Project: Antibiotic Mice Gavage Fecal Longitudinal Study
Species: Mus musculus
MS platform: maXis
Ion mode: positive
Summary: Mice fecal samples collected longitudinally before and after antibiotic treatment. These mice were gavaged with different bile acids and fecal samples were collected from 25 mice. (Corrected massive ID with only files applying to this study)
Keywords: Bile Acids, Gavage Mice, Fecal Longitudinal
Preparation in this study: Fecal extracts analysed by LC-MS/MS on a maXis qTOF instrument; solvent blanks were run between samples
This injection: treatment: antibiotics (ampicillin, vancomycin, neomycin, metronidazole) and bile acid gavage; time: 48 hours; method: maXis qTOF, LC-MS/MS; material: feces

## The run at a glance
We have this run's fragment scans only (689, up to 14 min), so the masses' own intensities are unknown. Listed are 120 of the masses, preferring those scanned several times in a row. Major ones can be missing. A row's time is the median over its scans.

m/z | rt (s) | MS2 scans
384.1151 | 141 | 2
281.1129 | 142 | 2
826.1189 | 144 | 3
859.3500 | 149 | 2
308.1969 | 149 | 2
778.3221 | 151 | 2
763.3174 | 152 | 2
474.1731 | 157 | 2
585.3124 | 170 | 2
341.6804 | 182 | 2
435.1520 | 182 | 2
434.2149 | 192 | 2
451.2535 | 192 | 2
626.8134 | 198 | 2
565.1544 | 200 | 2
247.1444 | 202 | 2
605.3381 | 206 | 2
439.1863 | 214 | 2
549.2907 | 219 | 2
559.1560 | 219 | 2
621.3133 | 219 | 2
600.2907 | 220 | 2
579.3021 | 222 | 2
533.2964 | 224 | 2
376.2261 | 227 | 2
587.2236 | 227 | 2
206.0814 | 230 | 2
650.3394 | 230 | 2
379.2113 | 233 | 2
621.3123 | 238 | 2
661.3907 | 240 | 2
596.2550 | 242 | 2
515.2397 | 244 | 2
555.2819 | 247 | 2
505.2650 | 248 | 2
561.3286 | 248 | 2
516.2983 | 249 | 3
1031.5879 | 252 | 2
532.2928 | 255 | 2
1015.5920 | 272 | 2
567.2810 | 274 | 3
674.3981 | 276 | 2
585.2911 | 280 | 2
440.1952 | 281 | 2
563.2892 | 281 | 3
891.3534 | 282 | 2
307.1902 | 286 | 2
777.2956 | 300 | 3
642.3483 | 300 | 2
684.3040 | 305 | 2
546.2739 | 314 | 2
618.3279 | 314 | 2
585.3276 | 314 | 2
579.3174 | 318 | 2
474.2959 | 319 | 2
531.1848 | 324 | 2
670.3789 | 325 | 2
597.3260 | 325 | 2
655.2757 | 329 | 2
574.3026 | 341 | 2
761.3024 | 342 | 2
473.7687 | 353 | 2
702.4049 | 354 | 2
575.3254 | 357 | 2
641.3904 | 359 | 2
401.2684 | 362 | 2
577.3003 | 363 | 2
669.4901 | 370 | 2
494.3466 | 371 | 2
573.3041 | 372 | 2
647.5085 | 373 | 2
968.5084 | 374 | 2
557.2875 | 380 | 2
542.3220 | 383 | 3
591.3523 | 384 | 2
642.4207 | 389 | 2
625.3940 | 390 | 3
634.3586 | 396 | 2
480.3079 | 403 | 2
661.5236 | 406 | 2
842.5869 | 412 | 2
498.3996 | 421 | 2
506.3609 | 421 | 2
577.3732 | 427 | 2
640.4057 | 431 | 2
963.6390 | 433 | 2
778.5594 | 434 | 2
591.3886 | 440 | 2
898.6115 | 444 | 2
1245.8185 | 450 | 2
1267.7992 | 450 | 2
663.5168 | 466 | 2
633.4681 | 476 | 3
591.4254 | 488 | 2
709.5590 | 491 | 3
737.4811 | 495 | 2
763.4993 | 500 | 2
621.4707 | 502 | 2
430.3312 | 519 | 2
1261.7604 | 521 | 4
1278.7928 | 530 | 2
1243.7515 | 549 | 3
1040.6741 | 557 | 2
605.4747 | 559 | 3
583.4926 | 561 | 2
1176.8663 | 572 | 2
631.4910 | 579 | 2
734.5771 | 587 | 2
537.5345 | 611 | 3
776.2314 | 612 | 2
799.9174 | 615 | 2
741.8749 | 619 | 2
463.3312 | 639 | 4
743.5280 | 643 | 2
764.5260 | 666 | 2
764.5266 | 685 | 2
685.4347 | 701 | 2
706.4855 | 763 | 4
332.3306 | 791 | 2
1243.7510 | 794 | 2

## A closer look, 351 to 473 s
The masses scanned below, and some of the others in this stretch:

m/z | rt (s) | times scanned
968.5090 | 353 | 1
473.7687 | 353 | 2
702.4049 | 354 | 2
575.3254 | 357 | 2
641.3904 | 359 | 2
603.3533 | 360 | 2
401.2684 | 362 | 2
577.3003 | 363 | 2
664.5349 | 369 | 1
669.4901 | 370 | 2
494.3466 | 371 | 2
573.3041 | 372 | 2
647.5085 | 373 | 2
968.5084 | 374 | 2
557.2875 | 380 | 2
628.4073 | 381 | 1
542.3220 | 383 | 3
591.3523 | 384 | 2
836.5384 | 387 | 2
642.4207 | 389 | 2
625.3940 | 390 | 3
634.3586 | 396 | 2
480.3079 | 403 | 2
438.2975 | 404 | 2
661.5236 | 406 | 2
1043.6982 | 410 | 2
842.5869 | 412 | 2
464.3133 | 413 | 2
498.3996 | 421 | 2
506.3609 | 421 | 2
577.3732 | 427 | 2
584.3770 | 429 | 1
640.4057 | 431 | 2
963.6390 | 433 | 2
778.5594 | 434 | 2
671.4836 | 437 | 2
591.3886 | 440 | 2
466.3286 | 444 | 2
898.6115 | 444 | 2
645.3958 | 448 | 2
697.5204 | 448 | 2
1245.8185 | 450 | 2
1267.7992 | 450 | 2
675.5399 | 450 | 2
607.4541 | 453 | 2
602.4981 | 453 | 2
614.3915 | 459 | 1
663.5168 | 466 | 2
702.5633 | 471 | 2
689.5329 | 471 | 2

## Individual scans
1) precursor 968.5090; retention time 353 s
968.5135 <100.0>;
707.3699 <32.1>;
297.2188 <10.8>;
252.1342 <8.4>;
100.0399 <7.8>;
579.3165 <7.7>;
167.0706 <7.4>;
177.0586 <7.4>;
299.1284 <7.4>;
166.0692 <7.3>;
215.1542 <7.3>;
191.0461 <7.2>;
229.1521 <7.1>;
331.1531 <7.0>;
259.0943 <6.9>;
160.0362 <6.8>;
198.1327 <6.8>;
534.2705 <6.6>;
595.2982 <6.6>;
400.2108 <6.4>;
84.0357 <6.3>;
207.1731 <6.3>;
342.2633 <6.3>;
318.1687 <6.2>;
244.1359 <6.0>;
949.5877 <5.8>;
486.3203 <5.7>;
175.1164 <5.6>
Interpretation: Fragments with one fitting formula: 167.0706 C9H11O3+, 100.0399 C4H6NO2+. Formula: undetermined. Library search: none.

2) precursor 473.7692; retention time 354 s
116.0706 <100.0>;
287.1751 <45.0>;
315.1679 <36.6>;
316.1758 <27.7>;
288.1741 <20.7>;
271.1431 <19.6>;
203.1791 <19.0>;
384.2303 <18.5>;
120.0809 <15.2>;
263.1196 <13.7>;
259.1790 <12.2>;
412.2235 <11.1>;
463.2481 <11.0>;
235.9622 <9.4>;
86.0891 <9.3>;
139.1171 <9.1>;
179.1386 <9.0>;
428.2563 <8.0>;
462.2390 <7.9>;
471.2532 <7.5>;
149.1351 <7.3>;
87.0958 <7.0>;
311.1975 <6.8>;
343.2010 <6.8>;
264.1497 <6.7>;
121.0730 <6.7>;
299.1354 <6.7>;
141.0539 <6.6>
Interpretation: Fragments with one fitting formula: 120.0809 C8H10N+, 116.0706 C5H10NO2+. Possible markers: 120.0809 (phenylalanine immonium). Formula: undetermined. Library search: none.

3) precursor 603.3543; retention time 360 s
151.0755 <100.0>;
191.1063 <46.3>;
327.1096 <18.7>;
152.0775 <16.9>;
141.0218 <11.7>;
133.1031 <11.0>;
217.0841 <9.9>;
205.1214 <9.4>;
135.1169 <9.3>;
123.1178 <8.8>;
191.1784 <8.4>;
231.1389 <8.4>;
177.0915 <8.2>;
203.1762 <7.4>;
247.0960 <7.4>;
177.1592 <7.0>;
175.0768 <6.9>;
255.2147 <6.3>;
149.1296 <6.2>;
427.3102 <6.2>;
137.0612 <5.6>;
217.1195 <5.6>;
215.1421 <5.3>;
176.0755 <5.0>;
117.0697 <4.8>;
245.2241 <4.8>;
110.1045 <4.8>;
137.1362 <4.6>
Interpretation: Tentative composition C34H51O9+. This scan alone may not settle the call. (p = 0.77).
Peaks: m/z 117.0697 C9H9+; m/z 135.1169 C10H15+; m/z 151.0755 C9H11O2+; m/z 177.0915 C11H13O2+; m/z 191.1063 C12H15O2+; m/z 191.1784 C14H23+; m/z 205.1214 C13H17O2+; m/z 215.1421 C15H19O+; m/z 231.1389 C15H19O2+; m/z 247.0960 C14H15O4+

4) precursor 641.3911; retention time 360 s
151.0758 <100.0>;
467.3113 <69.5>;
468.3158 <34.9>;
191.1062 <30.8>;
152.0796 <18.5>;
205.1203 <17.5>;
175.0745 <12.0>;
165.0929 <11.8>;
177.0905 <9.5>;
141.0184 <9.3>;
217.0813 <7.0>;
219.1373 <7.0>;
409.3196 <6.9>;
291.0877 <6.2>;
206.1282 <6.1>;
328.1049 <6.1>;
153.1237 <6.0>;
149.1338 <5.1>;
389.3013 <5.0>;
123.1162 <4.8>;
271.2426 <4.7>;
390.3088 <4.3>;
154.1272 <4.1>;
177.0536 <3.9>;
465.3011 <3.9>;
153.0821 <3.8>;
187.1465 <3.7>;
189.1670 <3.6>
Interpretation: Tentative composition C34H57O11+. This scan alone may not settle the call.

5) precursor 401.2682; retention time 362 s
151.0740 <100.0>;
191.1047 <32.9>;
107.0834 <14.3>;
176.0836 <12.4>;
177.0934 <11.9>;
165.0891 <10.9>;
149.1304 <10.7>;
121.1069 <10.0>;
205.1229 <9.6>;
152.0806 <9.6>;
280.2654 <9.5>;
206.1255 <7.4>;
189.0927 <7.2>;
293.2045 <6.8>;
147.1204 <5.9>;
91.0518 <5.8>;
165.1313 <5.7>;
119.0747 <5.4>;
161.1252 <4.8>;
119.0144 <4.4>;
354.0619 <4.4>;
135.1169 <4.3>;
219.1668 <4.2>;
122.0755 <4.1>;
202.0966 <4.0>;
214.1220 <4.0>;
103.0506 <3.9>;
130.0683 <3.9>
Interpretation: Likely formula C25H36O4 ([M+H]+, ion C25H37O4+).

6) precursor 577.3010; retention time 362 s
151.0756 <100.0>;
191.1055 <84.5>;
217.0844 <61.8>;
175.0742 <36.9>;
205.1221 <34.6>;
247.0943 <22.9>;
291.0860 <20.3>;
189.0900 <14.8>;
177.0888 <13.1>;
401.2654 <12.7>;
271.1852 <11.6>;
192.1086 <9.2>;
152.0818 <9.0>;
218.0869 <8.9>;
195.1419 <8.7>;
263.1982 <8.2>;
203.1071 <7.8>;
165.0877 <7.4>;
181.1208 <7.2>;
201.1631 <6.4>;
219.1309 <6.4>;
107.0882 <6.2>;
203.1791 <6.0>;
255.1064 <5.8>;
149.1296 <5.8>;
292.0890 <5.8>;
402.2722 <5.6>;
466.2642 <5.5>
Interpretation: Tentative composition C31H45O10+. This ion alone may not settle the call.

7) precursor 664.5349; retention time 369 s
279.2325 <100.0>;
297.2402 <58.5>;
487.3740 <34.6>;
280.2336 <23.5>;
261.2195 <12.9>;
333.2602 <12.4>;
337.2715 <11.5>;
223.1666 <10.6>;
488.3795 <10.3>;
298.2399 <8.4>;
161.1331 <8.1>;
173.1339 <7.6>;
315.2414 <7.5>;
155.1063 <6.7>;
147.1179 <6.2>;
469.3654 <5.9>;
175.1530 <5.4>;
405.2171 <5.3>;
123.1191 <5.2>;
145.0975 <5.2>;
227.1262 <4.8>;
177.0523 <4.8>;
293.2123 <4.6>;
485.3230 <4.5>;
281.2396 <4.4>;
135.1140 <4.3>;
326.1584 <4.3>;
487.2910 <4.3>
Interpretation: Tentative composition C36H74NO9+. This ion alone may not settle the call.

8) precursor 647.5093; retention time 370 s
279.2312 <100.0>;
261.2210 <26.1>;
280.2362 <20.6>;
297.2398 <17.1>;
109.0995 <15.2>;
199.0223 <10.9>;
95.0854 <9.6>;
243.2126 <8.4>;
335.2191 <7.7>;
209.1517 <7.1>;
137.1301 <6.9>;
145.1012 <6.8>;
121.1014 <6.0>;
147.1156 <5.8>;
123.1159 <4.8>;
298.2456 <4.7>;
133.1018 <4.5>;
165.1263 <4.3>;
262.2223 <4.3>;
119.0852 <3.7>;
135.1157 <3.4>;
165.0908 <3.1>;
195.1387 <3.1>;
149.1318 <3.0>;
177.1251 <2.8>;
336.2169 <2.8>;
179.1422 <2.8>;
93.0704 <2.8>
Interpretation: Tentative composition C36H71O9+. (p = 0.57).
Peaks: m/z 95.0854 C7H11+; m/z 121.1014 C9H13+; m/z 123.1159 C9H15+; m/z 133.1018 C10H13+; m/z 145.1012 C11H13+; m/z 165.1263 C11H17O+; m/z 261.2210 C18H29O+; m/z 279.2312 C18H31O2+

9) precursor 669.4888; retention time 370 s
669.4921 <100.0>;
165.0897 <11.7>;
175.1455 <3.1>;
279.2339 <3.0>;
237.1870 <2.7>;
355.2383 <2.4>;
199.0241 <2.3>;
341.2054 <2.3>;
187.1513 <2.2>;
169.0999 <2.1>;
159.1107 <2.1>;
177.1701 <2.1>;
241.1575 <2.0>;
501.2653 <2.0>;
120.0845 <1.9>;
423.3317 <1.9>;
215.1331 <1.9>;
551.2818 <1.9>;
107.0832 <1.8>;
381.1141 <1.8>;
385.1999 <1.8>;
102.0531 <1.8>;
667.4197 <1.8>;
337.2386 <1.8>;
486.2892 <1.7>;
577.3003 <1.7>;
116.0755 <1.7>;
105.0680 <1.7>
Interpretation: Tentative composition C36H70NaO9+. This ion alone may not settle the call.

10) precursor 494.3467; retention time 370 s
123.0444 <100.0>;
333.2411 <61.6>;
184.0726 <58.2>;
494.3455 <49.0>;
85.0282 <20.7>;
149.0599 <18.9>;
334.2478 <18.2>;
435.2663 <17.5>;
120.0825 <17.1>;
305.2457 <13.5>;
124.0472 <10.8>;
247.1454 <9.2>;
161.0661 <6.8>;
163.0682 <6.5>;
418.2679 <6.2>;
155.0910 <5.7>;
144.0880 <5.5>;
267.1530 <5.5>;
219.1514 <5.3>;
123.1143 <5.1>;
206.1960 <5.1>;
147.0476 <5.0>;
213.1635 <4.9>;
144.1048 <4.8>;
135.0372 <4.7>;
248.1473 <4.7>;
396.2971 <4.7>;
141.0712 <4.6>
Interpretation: Fragments with one fitting formula: 123.0444 C7H7O2+, 85.0282 C4H5O2+. Formula: undetermined. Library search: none.

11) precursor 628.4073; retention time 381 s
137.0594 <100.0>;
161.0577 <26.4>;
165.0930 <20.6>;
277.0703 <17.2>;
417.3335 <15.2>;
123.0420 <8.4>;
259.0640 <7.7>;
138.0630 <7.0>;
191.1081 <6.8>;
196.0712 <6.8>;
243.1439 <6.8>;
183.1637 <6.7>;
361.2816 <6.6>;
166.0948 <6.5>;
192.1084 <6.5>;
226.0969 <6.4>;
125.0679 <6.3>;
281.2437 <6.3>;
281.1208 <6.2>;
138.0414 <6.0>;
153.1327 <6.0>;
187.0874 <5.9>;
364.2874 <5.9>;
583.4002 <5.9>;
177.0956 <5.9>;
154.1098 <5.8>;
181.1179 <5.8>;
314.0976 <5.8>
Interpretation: Tentative composition C33H58NO10+. This ion alone may not settle the call. (p = 0.57).
Peaks: m/z 137.0594 C8H9O2+; m/z 277.0703 C14H13O6+

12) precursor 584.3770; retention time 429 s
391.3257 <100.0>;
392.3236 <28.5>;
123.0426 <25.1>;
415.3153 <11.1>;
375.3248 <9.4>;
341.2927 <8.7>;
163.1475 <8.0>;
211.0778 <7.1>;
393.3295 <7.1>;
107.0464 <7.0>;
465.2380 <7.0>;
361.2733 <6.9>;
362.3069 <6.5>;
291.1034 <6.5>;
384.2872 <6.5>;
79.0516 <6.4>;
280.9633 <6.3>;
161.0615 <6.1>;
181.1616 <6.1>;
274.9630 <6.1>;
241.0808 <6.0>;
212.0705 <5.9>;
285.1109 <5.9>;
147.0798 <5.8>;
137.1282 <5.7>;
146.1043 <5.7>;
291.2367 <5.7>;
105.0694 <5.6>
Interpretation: Fragments with one fitting formula: 163.1475 C12H19+, 105.0694 C8H9+. Formula: undetermined. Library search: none.

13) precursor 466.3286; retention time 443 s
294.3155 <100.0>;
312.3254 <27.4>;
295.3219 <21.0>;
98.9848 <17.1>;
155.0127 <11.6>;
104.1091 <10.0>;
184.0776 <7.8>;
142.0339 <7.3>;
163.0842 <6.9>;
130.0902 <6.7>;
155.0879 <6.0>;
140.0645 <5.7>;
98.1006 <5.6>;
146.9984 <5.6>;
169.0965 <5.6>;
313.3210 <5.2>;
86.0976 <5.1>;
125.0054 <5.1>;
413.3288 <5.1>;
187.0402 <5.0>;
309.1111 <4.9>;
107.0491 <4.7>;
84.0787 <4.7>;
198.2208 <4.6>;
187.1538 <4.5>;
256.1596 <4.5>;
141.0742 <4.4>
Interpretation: Likely formula C23H48NO6P ([M+H]+, ion C23H49NO6P+). (p = 0.90). Likely class: Glycerophospholipids.
Candidates for C23H48NO6P [M+H]+, with the chance of each: CCCCCCCCC=CCCCCCCCCNCCOP(=O)(O)OCC(O)CO (in silico) (9%); something else (91%)
Peaks: m/z 98.9848 H4O4P+; m/z 107.0491 C7H7O+; m/z 198.2208 C13H28N+; m/z 294.3155 C20H40N+ (loss of C3H9O6P); m/z 312.3254 C20H42NO+ (loss of C3H7O5P)

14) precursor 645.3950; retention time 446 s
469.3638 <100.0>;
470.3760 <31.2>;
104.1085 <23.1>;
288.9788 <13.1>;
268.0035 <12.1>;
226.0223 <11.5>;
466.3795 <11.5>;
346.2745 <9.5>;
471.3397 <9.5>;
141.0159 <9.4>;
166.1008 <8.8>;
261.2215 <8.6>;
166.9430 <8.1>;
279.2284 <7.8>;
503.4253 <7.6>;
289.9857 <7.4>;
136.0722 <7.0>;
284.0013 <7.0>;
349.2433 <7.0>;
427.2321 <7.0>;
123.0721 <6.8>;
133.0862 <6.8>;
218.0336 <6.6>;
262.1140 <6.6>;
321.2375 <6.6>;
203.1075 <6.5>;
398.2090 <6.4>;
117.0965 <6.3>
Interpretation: Tentative composition C35H58NaO9+. This scan alone may not settle the call. (p = 0.85).
Peaks: m/z 141.0159 C4H6NaO4+; m/z 203.1075 C13H15O2+; m/z 261.2215 C18H29O+; m/z 279.2284 C16H32NaO2+; m/z 427.2321 C22H35O8+; m/z 469.3638 C29H50NaO3+ (loss of C6H8O6); m/z 470.3760 C31H50O3+•

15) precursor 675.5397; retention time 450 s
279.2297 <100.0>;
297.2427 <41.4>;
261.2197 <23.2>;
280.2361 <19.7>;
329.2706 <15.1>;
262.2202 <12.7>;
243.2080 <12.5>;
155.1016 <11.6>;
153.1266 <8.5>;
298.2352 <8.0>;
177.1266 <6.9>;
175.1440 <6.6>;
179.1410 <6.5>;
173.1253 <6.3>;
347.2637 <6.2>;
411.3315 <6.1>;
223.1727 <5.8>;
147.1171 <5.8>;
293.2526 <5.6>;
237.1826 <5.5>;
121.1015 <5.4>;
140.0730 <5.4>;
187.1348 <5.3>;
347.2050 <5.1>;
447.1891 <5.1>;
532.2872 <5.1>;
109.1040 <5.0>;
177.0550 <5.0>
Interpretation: Tentative composition C37H76N2O6P+. This scan alone may not settle the call.

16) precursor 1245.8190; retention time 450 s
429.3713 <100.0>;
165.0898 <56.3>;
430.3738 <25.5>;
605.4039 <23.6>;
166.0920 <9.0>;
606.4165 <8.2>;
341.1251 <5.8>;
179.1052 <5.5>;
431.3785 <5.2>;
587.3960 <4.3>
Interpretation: Tentative composition C70H117O18+. This ion alone may not settle the call.

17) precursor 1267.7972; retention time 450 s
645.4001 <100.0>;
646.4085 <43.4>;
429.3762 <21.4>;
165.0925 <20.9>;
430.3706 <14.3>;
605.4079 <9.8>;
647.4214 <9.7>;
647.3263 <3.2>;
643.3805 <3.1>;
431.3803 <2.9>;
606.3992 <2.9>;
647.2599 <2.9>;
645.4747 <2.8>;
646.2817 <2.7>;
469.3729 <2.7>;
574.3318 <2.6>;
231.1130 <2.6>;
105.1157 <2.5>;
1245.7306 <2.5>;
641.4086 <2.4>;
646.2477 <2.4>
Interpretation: Tentative composition C70H116NaO18+. Some main peaks are unassigned, so the spectrum may be mixed.

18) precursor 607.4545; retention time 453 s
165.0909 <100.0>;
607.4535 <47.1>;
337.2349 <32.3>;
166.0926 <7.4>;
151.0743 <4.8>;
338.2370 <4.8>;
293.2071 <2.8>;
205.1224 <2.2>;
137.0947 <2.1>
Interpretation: Tentative composition C34H64NaO7+.
Peaks: m/z 151.0743 C9H11O2+; m/z 165.0909 C10H13O2+; m/z 337.2349 C18H34NaO4+; m/z 607.4535 C34H64NaO7+ (precursor)

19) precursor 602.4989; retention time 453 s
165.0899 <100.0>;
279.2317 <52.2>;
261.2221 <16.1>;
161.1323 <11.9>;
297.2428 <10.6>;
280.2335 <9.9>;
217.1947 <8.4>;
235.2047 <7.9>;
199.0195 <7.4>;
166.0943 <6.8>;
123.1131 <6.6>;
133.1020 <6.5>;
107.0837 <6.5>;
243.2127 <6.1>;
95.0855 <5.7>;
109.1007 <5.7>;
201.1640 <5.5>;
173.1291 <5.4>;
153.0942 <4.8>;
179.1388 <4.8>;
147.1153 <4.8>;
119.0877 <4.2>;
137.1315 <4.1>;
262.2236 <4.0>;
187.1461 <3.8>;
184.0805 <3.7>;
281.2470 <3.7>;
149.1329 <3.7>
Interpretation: Tentative composition C34H68NO7+. This scan alone may not settle the call.

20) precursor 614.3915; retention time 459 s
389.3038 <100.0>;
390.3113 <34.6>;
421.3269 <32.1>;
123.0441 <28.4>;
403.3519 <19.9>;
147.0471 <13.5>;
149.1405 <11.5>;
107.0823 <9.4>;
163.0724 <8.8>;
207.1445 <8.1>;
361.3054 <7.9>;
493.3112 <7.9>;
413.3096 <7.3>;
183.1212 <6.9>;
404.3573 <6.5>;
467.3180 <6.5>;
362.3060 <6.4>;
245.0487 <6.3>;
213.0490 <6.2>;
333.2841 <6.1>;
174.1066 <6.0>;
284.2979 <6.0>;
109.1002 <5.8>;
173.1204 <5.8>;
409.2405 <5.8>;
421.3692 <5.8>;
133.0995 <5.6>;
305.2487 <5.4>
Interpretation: Fragments with one fitting formula: 123.0441 C7H7O2+. Formula: undetermined. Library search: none.

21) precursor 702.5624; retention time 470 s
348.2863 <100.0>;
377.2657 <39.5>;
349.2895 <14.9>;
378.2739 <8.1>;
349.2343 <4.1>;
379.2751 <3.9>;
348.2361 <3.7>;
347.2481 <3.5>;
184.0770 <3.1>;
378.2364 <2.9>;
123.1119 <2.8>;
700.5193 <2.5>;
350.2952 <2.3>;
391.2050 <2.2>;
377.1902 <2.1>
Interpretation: Tentative composition C43H76NO6+. This scan alone may not settle the call. (p = 0.67)

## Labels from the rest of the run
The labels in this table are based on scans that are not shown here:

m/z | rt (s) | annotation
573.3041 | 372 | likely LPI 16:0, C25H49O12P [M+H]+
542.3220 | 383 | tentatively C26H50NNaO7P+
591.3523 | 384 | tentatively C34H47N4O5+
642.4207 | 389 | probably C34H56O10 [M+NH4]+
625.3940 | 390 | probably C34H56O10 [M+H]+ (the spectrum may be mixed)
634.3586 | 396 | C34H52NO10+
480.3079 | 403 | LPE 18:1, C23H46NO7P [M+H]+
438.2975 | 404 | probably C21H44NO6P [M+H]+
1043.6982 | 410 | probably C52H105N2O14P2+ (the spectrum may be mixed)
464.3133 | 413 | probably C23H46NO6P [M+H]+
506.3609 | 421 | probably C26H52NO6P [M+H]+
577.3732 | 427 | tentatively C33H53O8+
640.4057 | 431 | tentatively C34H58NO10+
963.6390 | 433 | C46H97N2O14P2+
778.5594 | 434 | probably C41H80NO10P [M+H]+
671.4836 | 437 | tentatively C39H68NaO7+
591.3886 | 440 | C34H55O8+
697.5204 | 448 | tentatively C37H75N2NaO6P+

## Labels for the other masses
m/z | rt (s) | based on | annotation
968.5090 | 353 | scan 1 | not assigned
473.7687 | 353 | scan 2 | not assigned
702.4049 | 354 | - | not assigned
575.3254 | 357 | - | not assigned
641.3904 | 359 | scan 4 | tentatively C34H57O11+
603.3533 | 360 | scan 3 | tentatively C34H51O9+
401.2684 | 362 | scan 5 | probably C25H36O4 [M+H]+
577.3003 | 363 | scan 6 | tentatively C31H45O10+
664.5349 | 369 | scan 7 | tentatively C36H74NO9+
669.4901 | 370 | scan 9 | tentatively C36H70NaO9+
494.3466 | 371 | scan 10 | not assigned
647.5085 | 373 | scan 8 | tentatively C36H71O9+
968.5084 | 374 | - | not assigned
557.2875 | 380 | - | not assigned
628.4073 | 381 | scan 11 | tentatively C33H58NO10+
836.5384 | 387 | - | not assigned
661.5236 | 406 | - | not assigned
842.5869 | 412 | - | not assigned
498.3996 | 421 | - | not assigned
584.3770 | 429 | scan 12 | not assigned
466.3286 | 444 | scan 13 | probably C23H48NO6P [M+H]+
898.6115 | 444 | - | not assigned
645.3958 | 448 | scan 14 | tentatively C35H58NaO9+
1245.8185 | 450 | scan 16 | tentatively C70H117O18+
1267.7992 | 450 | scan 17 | tentatively C70H116NaO18+ (the spectrum may be mixed)
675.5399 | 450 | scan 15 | tentatively C37H76N2O6P+
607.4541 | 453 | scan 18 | tentatively C34H64NaO7+
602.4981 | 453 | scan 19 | tentatively C34H68NO7+
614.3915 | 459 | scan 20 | not assigned
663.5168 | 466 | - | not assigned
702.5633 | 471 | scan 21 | tentatively C43H76NO6+
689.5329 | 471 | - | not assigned